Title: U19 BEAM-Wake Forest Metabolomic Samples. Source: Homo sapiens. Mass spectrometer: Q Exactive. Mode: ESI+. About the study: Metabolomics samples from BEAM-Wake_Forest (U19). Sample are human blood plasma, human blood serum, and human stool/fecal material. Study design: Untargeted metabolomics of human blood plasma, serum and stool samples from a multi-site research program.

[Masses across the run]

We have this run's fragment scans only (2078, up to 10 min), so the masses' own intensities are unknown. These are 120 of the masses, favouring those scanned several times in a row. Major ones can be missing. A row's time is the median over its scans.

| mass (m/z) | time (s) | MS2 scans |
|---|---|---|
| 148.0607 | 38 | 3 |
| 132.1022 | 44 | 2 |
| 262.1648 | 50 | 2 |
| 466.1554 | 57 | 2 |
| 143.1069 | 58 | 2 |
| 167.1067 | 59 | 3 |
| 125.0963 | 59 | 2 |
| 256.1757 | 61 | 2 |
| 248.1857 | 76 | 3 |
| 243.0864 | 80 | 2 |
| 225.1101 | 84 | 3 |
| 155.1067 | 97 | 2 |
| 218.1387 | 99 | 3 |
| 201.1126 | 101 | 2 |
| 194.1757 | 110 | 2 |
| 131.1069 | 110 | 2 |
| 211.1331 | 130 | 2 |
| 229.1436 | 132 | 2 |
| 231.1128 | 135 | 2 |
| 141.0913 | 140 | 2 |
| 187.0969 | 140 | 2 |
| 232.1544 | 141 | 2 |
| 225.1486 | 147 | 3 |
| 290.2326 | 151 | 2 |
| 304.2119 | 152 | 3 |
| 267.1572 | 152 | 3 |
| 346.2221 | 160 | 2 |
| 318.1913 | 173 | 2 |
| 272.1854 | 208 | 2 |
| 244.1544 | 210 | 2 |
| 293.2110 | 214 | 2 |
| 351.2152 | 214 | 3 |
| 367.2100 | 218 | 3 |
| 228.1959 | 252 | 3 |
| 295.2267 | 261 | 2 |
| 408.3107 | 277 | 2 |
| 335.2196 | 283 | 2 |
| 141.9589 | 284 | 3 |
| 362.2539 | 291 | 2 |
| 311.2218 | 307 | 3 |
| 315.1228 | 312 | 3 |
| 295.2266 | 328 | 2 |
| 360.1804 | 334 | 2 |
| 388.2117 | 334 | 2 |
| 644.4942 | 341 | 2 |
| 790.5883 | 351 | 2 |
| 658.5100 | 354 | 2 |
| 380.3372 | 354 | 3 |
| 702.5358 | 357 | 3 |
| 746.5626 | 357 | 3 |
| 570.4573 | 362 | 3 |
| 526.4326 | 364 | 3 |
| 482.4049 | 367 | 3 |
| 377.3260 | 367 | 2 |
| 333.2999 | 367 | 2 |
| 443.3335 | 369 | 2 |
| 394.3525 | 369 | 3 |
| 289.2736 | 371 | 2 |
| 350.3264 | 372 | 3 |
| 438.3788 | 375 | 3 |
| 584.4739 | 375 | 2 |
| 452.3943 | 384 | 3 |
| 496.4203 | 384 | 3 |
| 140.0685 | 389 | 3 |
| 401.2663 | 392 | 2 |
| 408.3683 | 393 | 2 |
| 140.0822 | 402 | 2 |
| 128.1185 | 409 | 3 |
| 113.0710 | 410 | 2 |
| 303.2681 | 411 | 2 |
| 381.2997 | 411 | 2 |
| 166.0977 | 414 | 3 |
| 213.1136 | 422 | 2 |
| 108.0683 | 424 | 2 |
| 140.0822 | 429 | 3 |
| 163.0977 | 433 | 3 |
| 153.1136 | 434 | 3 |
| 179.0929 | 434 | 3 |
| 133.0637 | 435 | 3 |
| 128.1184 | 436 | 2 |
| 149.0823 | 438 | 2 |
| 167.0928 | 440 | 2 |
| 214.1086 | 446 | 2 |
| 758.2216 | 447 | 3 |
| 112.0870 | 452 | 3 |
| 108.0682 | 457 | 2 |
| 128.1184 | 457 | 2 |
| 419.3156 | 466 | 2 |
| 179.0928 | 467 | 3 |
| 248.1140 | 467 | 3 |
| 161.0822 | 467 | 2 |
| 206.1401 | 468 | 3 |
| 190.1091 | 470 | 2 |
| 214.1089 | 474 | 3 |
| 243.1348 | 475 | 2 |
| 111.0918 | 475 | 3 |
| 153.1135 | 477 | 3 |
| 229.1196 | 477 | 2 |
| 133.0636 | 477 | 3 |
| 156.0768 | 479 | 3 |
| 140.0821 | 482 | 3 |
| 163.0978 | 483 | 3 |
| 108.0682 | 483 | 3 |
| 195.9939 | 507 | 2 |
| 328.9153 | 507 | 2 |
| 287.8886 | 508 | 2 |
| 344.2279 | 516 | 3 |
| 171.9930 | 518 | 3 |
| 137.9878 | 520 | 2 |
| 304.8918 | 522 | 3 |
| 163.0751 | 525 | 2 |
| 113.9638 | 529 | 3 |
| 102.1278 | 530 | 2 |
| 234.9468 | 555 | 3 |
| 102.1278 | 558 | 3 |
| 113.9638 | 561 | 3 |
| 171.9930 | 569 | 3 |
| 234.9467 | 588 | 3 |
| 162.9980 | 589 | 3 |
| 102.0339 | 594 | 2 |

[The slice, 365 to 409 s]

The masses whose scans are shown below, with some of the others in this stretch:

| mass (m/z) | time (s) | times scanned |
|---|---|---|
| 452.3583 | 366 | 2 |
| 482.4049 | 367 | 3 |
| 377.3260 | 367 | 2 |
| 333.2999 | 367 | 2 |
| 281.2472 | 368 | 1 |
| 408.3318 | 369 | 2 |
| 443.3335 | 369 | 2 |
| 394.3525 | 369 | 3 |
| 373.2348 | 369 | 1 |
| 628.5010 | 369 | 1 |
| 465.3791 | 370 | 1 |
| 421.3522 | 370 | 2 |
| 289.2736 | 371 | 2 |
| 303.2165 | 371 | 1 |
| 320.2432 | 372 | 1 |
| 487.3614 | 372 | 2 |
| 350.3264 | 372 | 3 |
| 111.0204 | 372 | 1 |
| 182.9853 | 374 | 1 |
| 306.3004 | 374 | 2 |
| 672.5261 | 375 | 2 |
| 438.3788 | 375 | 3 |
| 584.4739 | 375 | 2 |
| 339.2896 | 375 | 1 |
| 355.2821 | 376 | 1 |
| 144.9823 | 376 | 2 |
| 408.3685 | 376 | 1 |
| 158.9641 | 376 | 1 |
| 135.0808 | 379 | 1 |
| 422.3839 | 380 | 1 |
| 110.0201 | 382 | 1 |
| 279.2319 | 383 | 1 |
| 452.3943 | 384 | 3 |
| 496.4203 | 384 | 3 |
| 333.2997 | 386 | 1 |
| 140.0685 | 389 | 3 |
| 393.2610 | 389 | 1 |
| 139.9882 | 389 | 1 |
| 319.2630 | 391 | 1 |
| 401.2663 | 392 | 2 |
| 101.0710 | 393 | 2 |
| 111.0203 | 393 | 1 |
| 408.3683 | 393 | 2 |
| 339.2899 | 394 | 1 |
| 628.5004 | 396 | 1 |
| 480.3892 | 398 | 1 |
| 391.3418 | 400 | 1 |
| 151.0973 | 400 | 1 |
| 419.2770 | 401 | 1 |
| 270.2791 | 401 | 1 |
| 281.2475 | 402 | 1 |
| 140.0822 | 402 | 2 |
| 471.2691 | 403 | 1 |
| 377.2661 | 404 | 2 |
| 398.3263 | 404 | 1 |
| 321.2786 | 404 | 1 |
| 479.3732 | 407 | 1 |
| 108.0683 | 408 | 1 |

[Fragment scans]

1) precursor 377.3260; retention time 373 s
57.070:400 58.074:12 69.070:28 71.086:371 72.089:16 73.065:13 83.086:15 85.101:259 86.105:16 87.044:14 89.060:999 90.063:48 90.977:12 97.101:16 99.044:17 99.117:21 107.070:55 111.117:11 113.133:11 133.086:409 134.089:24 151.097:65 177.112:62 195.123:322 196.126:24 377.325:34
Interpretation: [M+H]+ of C21H44O5; a weak lead is 2-[2-[2-(2-tridecoxyethoxy)ethoxy]ethoxy]ethanol, CCCCCCCCCCCCCOCCOCCOCCOCCO or something close to it. (p = 0.58). Likely class: Organooxygen compounds.
Peak assignments:
  377.325: C21H45O5+ (precursor)
  195.123: C8H19O5+ (loss of C13H26)
  151.097: C6H15O4+
  107.070: C4H11O3+
  85.101: C6H13+
  71.086: C5H11+
  57.070: C4H9+

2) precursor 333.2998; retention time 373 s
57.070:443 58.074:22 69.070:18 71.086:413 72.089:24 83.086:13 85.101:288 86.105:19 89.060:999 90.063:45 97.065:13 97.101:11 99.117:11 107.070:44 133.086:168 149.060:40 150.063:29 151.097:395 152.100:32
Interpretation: [M+H]+ of C19H40O4; a weak lead is 2-[2-(2-tridecoxyethoxy)ethoxy]ethanol, CCCCCCCCCCCCCOCCOCCOCCO or something close to it. (p = 0.65). Likely class: Organooxygen compounds.
Peak assignments:
  151.097: C6H15O4+ (loss of C13H26)
  107.070: C4H11O3+
  85.101: C6H13+
  71.086: C5H11+
  57.070: C4H9+

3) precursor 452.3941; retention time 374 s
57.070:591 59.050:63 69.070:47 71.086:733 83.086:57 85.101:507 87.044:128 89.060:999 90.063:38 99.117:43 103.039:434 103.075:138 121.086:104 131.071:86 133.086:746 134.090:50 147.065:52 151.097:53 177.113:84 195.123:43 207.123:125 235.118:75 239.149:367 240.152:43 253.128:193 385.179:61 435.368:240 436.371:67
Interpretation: [M+NH4]+ of C24H50O6; a weak lead is CCCCCCCCCCCCCCOCCOCCOCCOCCOCCO or something close to it. (p = 0.57). Likely class: Organooxygen compounds.
Peak assignments:
  435.368: C24H51O6+ (loss of NH3)
  239.149: C10H23O6+
  207.123: C9H19O5+
  195.123: C8H19O5+
  151.097: C6H15O4+
  147.065: C6H11O4+
  131.071: C6H11O3+
  121.086: C5H13O3+
  103.075: C5H11O2+
  103.039: C4H7O3+
  99.117: C7H15+
  87.044: C4H7O2+
  85.101: C6H13+
  83.086: C6H11+
  71.086: C5H11+
  69.070: C5H9+
  59.050: C3H7O+
  57.070: C4H9+

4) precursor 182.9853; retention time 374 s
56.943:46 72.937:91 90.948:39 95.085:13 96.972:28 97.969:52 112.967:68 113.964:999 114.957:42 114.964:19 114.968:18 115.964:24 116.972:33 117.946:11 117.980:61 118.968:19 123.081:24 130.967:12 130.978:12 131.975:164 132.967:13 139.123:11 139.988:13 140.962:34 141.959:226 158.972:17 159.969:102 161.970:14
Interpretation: Likely inorganic or metal-containing ion. (p = 0.80)

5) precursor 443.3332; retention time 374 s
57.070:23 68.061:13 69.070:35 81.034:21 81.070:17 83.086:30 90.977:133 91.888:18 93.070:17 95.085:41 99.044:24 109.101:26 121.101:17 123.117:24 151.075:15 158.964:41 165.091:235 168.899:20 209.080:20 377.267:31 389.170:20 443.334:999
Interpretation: Best ion formula, uncertain: C23H48NaO6+. This ion alone may not settle the call. (p = 0.59).
Peak assignments:
  443.334: C23H48NaO6+ (precursor)
  165.091: C10H13O2+
  151.075: C9H11O2+
  123.117: C9H15+
  121.101: C9H13+
  109.101: C8H13+
  99.044: C5H7O2+
  95.085: C7H11+
  93.070: C7H9+
  83.086: C6H11+
  81.070: C6H9+
  81.034: C5H5O+
  69.070: C5H9+
  57.070: C4H9+

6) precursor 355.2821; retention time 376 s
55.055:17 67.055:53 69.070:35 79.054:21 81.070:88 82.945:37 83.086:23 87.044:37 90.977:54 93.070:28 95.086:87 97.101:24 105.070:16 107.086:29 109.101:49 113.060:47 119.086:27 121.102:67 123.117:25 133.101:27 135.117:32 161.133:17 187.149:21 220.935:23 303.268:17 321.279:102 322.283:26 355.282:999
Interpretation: Ion C19H40NaO4+, likely [M+Na]+ of C19H40O4; structure open. This ion alone may not settle the call. (p = 0.74).
Peak assignments:
  355.282: C19H40NaO4+ (precursor)
  161.133: C12H17+
  135.117: C10H15+
  133.101: C10H13+
  123.117: C9H15+
  121.102: C9H13+
  119.086: C9H11+
  113.060: C6H9O2+
  109.101: C8H13+
  107.086: C8H11+
  105.070: C8H9+
  97.101: C7H13+
  95.086: C7H11+
  93.070: C7H9+
  87.044: C4H7O2+
  83.086: C6H11+
  81.070: C6H9+
  79.054: C6H7+
  69.070: C5H9+
  67.055: C5H7+
  55.055: C4H7+

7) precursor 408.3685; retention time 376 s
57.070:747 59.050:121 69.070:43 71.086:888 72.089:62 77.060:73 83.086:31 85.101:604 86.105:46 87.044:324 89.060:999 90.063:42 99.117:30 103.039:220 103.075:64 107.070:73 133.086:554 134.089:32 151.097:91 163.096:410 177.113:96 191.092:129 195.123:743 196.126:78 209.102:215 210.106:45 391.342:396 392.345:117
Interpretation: [M+NH4]+ of C22H46O5; a weak lead is 2-[2-[2-(2-tetradecoxyethoxy)ethoxy]ethoxy]ethanol, CCCCCCCCCCCCCCOCCOCCOCCOCCO or something close to it. (p = 0.52). Likely class: Organooxygen compounds.
Structure candidates for C22H46O5 [M+NH4]+, most likely first:
  2-[2-[2-(2-tetradecoxyethoxy)ethoxy]ethoxy]ethanol, CCCCCCCCCCCCCCOCCOCCOCCOCCO: 0.20
  something else: 0.80
Peak assignments:
  391.342: C22H47O5+ (loss of NH3)
  195.123: C8H19O5+
  163.096: C7H15O4+
  151.097: C6H15O4+
  107.070: C4H11O3+
  103.075: C5H11O2+
  103.039: C4H7O3+
  87.044: C4H7O2+
  85.101: C6H13+
  77.060: C3H9O2+
  71.086: C5H11+
  69.070: C5H9+
  59.050: C3H7O+
  57.070: C4H9+

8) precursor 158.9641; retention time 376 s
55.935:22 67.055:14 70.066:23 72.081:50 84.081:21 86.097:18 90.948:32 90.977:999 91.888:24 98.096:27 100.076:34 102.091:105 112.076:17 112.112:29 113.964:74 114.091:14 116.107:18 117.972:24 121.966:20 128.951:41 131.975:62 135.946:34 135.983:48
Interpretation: Likely salt cluster ion. A better scan would help confirm this. (p = 0.78)

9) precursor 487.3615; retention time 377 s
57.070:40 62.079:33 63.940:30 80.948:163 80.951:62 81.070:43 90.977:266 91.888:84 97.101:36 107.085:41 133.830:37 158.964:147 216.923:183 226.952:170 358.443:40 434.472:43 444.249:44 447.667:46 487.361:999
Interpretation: Best ion formula, uncertain: C25H52NaO7+. This ion alone may not settle the call.

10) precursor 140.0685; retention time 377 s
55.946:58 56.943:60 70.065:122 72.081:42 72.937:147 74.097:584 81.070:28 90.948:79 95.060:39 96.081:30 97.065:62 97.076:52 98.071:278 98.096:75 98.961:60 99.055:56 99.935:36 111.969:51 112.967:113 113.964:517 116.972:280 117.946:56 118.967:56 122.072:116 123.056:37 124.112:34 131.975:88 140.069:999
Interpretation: Low-mass fragments fit 99.055 C4H7N2O+, 98.071 C4H8N3+, 95.060 C5H7N2+, 72.081 C4H10N+, 70.065 C4H8N+. Often a marker: 70.065 (proline immonium); isomers are possible.

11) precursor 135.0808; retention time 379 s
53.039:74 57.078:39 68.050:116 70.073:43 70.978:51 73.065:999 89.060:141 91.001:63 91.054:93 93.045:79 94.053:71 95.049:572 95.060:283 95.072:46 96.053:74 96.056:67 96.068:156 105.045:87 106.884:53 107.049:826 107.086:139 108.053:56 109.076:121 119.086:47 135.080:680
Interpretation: Best ion formula, uncertain: C9H11O+.

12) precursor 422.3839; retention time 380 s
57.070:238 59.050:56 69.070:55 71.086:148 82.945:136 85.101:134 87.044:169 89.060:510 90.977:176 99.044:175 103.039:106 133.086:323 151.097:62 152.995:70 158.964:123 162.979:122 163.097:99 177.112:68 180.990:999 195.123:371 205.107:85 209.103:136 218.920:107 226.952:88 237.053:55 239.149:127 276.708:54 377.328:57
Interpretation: Composition C23H52NO5+; not identified further. (p = 0.94). Likely class: Organooxygen compounds.
Peak assignments:
  195.123: C8H19O5+
  163.097: C7H15O4+
  151.097: C6H15O4+
  103.039: C4H7O3+
  99.044: C5H7O2+
  87.044: C4H7O2+
  85.101: C6H13+
  71.086: C5H11+
  69.070: C5H9+
  59.050: C3H7O+
  57.070: C4H9+

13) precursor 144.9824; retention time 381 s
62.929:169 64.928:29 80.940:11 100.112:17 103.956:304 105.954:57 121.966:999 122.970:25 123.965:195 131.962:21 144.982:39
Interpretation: Likely inorganic or metal-containing ion. (p = 0.80)

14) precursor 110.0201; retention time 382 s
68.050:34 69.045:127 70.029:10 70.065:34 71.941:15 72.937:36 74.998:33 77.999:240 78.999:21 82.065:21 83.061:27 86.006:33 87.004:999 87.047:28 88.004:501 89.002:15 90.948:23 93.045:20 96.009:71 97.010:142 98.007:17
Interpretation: Likely inorganic or metal-containing ion. A better scan would help confirm this. (p = 0.89)

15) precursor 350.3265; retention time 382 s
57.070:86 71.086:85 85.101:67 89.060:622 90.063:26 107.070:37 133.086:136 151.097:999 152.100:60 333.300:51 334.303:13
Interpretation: Appears at about the same time as scan 2, and the two masses fit one molecule, C19H40O4, as [M+H]+ there and [M+NH4]+ here. [M+NH4]+ of C19H40O4; a weak lead is 2-[2-(2-tridecoxyethoxy)ethoxy]ethanol, CCCCCCCCCCCCCOCCOCCOCCO or something close to it. (p = 0.59). Likely class: Organooxygen compounds.
Peak assignments:
  333.300: C19H41O4+ (loss of NH3)
  151.097: C6H15O4+ (loss of C13H29N)
  85.101: C6H13+
  71.086: C5H11+
  57.070: C4H9+

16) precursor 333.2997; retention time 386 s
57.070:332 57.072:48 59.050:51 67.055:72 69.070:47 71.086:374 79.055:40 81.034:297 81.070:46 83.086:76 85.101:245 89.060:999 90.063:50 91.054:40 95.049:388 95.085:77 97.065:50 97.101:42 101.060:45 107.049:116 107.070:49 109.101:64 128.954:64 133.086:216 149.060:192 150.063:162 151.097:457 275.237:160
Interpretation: [M+H]+ of C19H40O4; a weak lead is 2-[2-(2-tridecoxyethoxy)ethoxy]ethanol, CCCCCCCCCCCCCOCCOCCOCCO or something close to it. (p = 0.60). Likely class: Organooxygen compounds.
Peak assignments:
  151.097: C6H15O4+ (loss of C13H26)
  109.101: C8H13+
  107.070: C4H11O3+
  101.060: C5H9O2+
  97.101: C7H13+
  97.065: C6H9O+
  95.085: C7H11+
  95.049: C6H7O+
  91.054: C7H7+
  85.101: C6H13+
  83.086: C6H11+
  81.070: C6H9+
  81.034: C5H5O+
  79.055: C6H7+
  71.086: C5H11+
  69.070: C5H9+
  67.055: C5H7+
  59.050: C3H7O+
  57.070: C4H9+

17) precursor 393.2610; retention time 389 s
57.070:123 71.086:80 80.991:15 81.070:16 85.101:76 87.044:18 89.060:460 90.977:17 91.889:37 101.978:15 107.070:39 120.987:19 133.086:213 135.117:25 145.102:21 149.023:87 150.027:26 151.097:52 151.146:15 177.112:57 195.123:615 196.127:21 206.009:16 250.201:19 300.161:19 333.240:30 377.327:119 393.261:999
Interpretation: Ion C21H38NaO5+, likely [M+Na]+ of C21H38O5; structure open. (p = 0.73).
Peak assignments:
  393.261: C21H38NaO5+ (precursor)
  333.240: C19H34NaO3+ (loss of C2H4O2)
  195.123: C8H19O5+ (loss of C13H19Na)
  151.097: C6H15O4+
  135.117: C10H15+
  107.070: C4H11O3+
  85.101: C6H13+
  71.086: C5H11+
  57.070: C4H9+

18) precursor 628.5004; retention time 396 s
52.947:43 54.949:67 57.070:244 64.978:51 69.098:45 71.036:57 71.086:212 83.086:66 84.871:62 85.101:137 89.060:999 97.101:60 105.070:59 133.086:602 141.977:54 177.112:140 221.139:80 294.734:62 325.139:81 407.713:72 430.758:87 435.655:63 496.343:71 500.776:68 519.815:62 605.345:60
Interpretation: Ion C32H70NO10+, likely [M+NH4]+ of C32H66O10; structure open. (p = 0.92). Likely class: Organooxygen compounds.
Structure candidates for C32H66O10 [M+NH4]+, most likely first:
  CCCCCCCCCCCCCCOCCOCCOCCOCCOCCOCCOCCOCCOCCO: 0.50
  something else: 0.50
Peak assignments:
  221.139: C10H21O5+
  177.112: C8H17O4+
  133.086: C6H13O3+
  105.070: C8H9+
  97.101: C7H13+
  89.060: C4H9O2+
  85.101: C6H13+
  83.086: C6H11+
  71.086: C5H11+
  57.070: C4H9+

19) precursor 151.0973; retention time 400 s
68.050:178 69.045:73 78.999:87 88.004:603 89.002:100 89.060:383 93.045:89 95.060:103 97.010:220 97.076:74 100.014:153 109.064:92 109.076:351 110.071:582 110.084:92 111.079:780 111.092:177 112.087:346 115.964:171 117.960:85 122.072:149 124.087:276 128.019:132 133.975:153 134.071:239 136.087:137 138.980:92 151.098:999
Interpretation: Composition C7H11N4+; not identified further. (p = 0.96).
Peak assignments:
  151.098: C7H11N4+ (precursor)
  134.071: C7H8N3+ (loss of NH3)
  124.087: C6H10N3+ (loss of HCN)
  122.072: C6H8N3+ (loss of CH3N)
  112.087: C5H10N3+ (loss of C2HN)
  111.092: C6H11N2+ (loss of CN2)
  110.071: C5H8N3+ (loss of C2H3N)
  109.076: C6H9N2+ (loss of CH2N2)
  109.064: C5H7N3+•
  97.076: C5H9N2+ (loss of C2H2N2)
  95.060: C5H7N2+ (loss of C2H4N2)
  93.045: C5H5N2+ (loss of C2H6N2)
  69.045: C3H5N2+ (loss of C4H6N2)
  68.050: C4H6N+ (loss of C3H5N3)

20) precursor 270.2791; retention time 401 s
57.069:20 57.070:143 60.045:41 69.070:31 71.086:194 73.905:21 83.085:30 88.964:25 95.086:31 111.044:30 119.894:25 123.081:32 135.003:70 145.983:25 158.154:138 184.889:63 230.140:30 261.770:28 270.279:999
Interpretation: Composition C17H36NO+; not identified further. (p = 0.97).
Structure candidates for C17H35NO [M+H]+, most likely first:
  Capsi-amide, CC(=O)NCCCCCCCCCCCCC(C)C: 0.09
  1-deoxymethyl-3-dehydrosphinganine, CCCCCCCCCCCCCCCC(=O)CN: 0.04
  something else: 0.87
Peak assignments:
  270.279: C17H36NO+ (precursor)
  158.154: C9H20NO+ (loss of C8H16)
  95.086: C7H11+
  83.085: C6H11+ (loss of C11H25NO)
  71.086: C5H11+ (loss of C12H25NO)
  69.070: C5H9+
  60.045: C2H6NO+
  57.070: C4H9+
  57.069: C4H9+

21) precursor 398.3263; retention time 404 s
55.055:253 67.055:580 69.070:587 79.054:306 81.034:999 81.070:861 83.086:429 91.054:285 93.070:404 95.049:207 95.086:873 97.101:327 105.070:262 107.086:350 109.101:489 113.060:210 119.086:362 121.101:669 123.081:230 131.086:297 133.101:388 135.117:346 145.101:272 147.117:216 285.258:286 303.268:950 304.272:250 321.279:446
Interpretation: Ion C23H44NO4+, likely [M+NH4]+ of C23H40O4; structure open. (p = 0.99).
Structure candidates for C23H40O4 [M+NH4]+, most likely first:
  Persin, CCCCCC=CCC=CCCCCCCCC(=O)CC(O)COC(C)=O: 0.20
  something else: 0.80
Peak assignments:
  321.279: C21H37O2+ (loss of C2H7NO2)
  303.268: C21H35O+
  285.258: C21H33+
  147.117: C11H15+
  145.101: C11H13+
  135.117: C10H15+
  133.101: C10H13+
  131.086: C10H11+
  123.081: C8H11O+
  121.101: C9H13+
  119.086: C9H11+
  113.060: C6H9O2+
  109.101: C8H13+
  107.086: C8H11+
  105.070: C8H9+
  97.101: C7H13+
  95.086: C7H11+
  95.049: C6H7O+
  93.070: C7H9+
  91.054: C7H7+
  83.086: C6H11+
  81.070: C6H9+
  81.034: C5H5O+
  79.054: C6H7+
  69.070: C5H9+
  67.055: C5H7+
  55.055: C4H7+

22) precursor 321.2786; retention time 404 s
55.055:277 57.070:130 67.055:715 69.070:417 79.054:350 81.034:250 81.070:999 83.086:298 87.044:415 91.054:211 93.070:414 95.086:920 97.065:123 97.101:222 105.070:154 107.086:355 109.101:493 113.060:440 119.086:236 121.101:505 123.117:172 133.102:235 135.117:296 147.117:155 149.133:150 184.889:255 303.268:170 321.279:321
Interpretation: Composition C21H37O2+; not identified further. (p = 1.00).
Peak assignments:
  321.279: C21H37O2+ (precursor)
  303.268: C21H35O+ (loss of H2O)
  149.133: C11H17+ (loss of C10H20O2)
  147.117: C11H15+ (loss of C10H22O2)
  135.117: C10H15+ (loss of C11H22O2)
  133.102: C10H13+ (loss of C11H24O2)
  123.117: C9H15+ (loss of C12H22O2)
  121.101: C9H13+
  119.086: C9H11+
  113.060: C6H9O2+
  109.101: C8H13+
  107.086: C8H11+
  105.070: C8H9+
  97.101: C7H13+
  97.065: C6H9O+
  95.086: C7H11+
  93.070: C7H9+
  91.054: C7H7+
  87.044: C4H7O2+
  83.086: C6H11+
  81.070: C6H9+
  81.034: C5H5O+
  79.054: C6H7+
  69.070: C5H9+
  67.055: C5H7+
  57.070: C4H9+
  55.055: C4H7+

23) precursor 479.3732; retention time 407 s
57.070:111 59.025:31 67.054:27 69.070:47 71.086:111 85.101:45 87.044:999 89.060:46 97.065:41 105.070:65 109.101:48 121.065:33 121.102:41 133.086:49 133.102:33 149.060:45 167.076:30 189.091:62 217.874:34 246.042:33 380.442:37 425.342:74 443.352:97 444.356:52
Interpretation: Best ion formula, uncertain: C29H51O5+. (p = 0.79).
Structure candidates for C29H50O5 [M+H]+, most likely first:
  Homocastasterone, CCC(C(C)C)C(O)C(O)C(C)C1CCC2C3CC(=O)C4CC(O)C(O)CC4(C)C3CCC12C: 0.14
  something else: 0.86
Peak assignments:
  443.352: C29H47O3+ (loss of 2 H2O)
  425.342: C29H45O2+ (loss of 3 H2O)
  189.091: C12H13O2+
  149.060: C9H9O2+
  121.102: C9H13+
  109.101: C8H13+
  105.070: C8H9+
  97.065: C6H9O+
  87.044: C4H7O2+
  85.101: C6H13+
  71.086: C5H11+
  69.070: C5H9+
  57.070: C4H9+

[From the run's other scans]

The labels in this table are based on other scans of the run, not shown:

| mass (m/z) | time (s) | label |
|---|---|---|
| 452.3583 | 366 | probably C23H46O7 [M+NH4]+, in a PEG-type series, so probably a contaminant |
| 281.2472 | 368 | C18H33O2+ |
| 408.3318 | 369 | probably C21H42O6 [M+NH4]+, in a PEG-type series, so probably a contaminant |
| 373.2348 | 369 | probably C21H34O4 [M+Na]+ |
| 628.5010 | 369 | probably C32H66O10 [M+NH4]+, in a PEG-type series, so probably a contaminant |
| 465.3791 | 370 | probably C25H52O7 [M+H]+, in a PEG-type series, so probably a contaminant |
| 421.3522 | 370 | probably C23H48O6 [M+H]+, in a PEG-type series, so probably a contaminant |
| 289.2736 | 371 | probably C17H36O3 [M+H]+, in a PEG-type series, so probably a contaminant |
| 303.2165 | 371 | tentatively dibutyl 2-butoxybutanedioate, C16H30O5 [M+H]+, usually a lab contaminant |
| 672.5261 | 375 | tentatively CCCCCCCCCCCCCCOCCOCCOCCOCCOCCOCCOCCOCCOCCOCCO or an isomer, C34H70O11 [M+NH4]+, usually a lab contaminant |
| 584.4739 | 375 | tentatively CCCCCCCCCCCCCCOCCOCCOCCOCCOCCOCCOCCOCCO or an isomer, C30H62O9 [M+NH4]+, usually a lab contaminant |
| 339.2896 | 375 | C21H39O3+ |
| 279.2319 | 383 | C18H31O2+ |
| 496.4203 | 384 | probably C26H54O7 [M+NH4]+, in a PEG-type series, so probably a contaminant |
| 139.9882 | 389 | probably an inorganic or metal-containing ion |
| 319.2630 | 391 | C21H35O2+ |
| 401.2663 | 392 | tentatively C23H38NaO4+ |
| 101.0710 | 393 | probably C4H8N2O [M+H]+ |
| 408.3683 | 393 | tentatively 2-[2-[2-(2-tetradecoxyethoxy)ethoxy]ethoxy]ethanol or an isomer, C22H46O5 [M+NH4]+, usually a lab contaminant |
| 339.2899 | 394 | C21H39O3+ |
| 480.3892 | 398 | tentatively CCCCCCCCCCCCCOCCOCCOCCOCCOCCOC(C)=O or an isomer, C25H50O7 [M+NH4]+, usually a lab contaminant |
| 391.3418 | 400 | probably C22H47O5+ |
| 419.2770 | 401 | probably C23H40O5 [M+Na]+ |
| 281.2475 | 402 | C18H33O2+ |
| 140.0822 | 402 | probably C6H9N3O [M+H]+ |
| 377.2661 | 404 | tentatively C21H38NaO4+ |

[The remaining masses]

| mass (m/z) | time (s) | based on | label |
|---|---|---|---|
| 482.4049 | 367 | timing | probably [M+NH4]+ of the molecule that gives 465.3791 (C25H52O7), in a PEG-type series, so probably a contaminant |
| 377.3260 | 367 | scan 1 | tentatively 2-[2-[2-(2-tridecoxyethoxy)ethoxy]ethoxy]ethanol or an isomer, C21H44O5 [M+H]+, usually a lab contaminant |
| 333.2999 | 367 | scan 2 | tentatively 2-[2-(2-tridecoxyethoxy)ethoxy]ethanol or an isomer, C19H40O4 [M+H]+, usually a lab contaminant |
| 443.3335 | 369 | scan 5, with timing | probably [M+Na]+ of the molecule that gives 421.3522 (C23H48O6), in a PEG-type series, so probably a contaminant |
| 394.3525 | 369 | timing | probably [M+NH4]+ of the molecule that gives 377.3260 (C21H44O5), usually a lab contaminant |
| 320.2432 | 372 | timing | probably [M+NH4]+ of the molecule that gives 303.2165 (tentatively dibutyl 2-butoxybutanedioate), usually a lab contaminant |
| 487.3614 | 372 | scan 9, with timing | probably [M+Na]+ of the molecule that gives 465.3791 (C25H52O7), in a PEG-type series, so probably a contaminant |
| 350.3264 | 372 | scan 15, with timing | probably [M+NH4]+ of the molecule that gives 333.2999 (tentatively 2-[2-(2-tridecoxyethoxy)ethoxy]ethanol or an isomer), usually a lab contaminant |
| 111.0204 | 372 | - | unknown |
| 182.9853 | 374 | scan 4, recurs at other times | probably an inorganic or metal-containing ion (perhaps background, or a peak's tail) |
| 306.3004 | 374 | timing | probably [M+NH4]+ of the molecule that gives 289.2736 (C17H36O3), in a PEG-type series, so probably a contaminant |
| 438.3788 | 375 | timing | probably [M+NH4]+ of the molecule that gives 421.3522 (C23H48O6), in a PEG-type series, so probably a contaminant |
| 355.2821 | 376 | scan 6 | probably C19H40O4 [M+Na]+ |
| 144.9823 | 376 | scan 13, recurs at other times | probably an inorganic or metal-containing ion (perhaps background, or a peak's tail) |
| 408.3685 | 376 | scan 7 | tentatively 2-[2-[2-(2-tetradecoxyethoxy)ethoxy]ethoxy]ethanol or an isomer, C22H46O5 [M+NH4]+, usually a lab contaminant |
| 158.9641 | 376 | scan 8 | probably a salt cluster ion |
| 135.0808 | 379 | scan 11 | tentatively C9H11O+ |
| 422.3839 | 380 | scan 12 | C23H52NO5+ |
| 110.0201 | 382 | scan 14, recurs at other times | probably an inorganic or metal-containing ion (perhaps background, or a peak's tail) |
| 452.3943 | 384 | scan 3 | tentatively CCCCCCCCCCCCCCOCCOCCOCCOCCOCCO or an isomer, C24H50O6 [M+NH4]+, usually a lab contaminant |
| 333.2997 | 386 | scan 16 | tentatively 2-[2-(2-tridecoxyethoxy)ethoxy]ethanol or an isomer, C19H40O4 [M+H]+, usually a lab contaminant |
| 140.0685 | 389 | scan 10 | unknown |
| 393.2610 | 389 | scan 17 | probably C21H38O5 [M+Na]+ |
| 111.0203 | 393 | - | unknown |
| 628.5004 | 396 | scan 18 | probably C32H66O10 [M+NH4]+, in a PEG-type series, so probably a contaminant |
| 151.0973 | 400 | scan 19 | C7H11N4+ |
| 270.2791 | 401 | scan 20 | C17H36NO+ |
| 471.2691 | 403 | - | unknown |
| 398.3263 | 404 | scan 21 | probably C23H40O4 [M+NH4]+ |
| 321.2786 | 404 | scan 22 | C21H37O2+ |
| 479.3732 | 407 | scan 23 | tentatively C29H51O5+ |
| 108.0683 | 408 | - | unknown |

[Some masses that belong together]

- At 367 s, 2 masses probably come from one molecule, tentatively 2-[2-[2-(2-tridecoxyethoxy)ethoxy]ethoxy]ethanol or an isomer (C21H44O5), usually a lab contaminant: 377.3260 [M+H]+ and 394.3525 [M+NH4]+.
- At 367 s, 2 masses probably come from one molecule, tentatively 2-[2-(2-tridecoxyethoxy)ethoxy]ethanol or an isomer (C19H40O4), usually a lab contaminant: 333.2999 [M+H]+ and 350.3264 [M+NH4]+.
- At 370 s, 3 masses probably come from one molecule, C25H52O7, in a PEG-type series, so probably a contaminant: 465.3791 [M+H]+, 487.3614 [M+Na]+ and 482.4049 [M+NH4]+.
- At 370 s, 3 masses probably come from one molecule, C23H48O6, in a PEG-type series, so probably a contaminant: 421.3522 [M+H]+, 443.3335 [M+Na]+ and 438.3788 [M+NH4]+.
- At 371 s, 2 masses probably come from one molecule, C17H36O3, in a PEG-type series, so probably a contaminant: 289.2736 [M+H]+ and 306.3004 [M+NH4]+.
- At 371 s, 2 masses probably come from one molecule, tentatively dibutyl 2-butoxybutanedioate (C16H30O5), usually a lab contaminant: 303.2165 [M+H]+ and 320.2432 [M+NH4]+.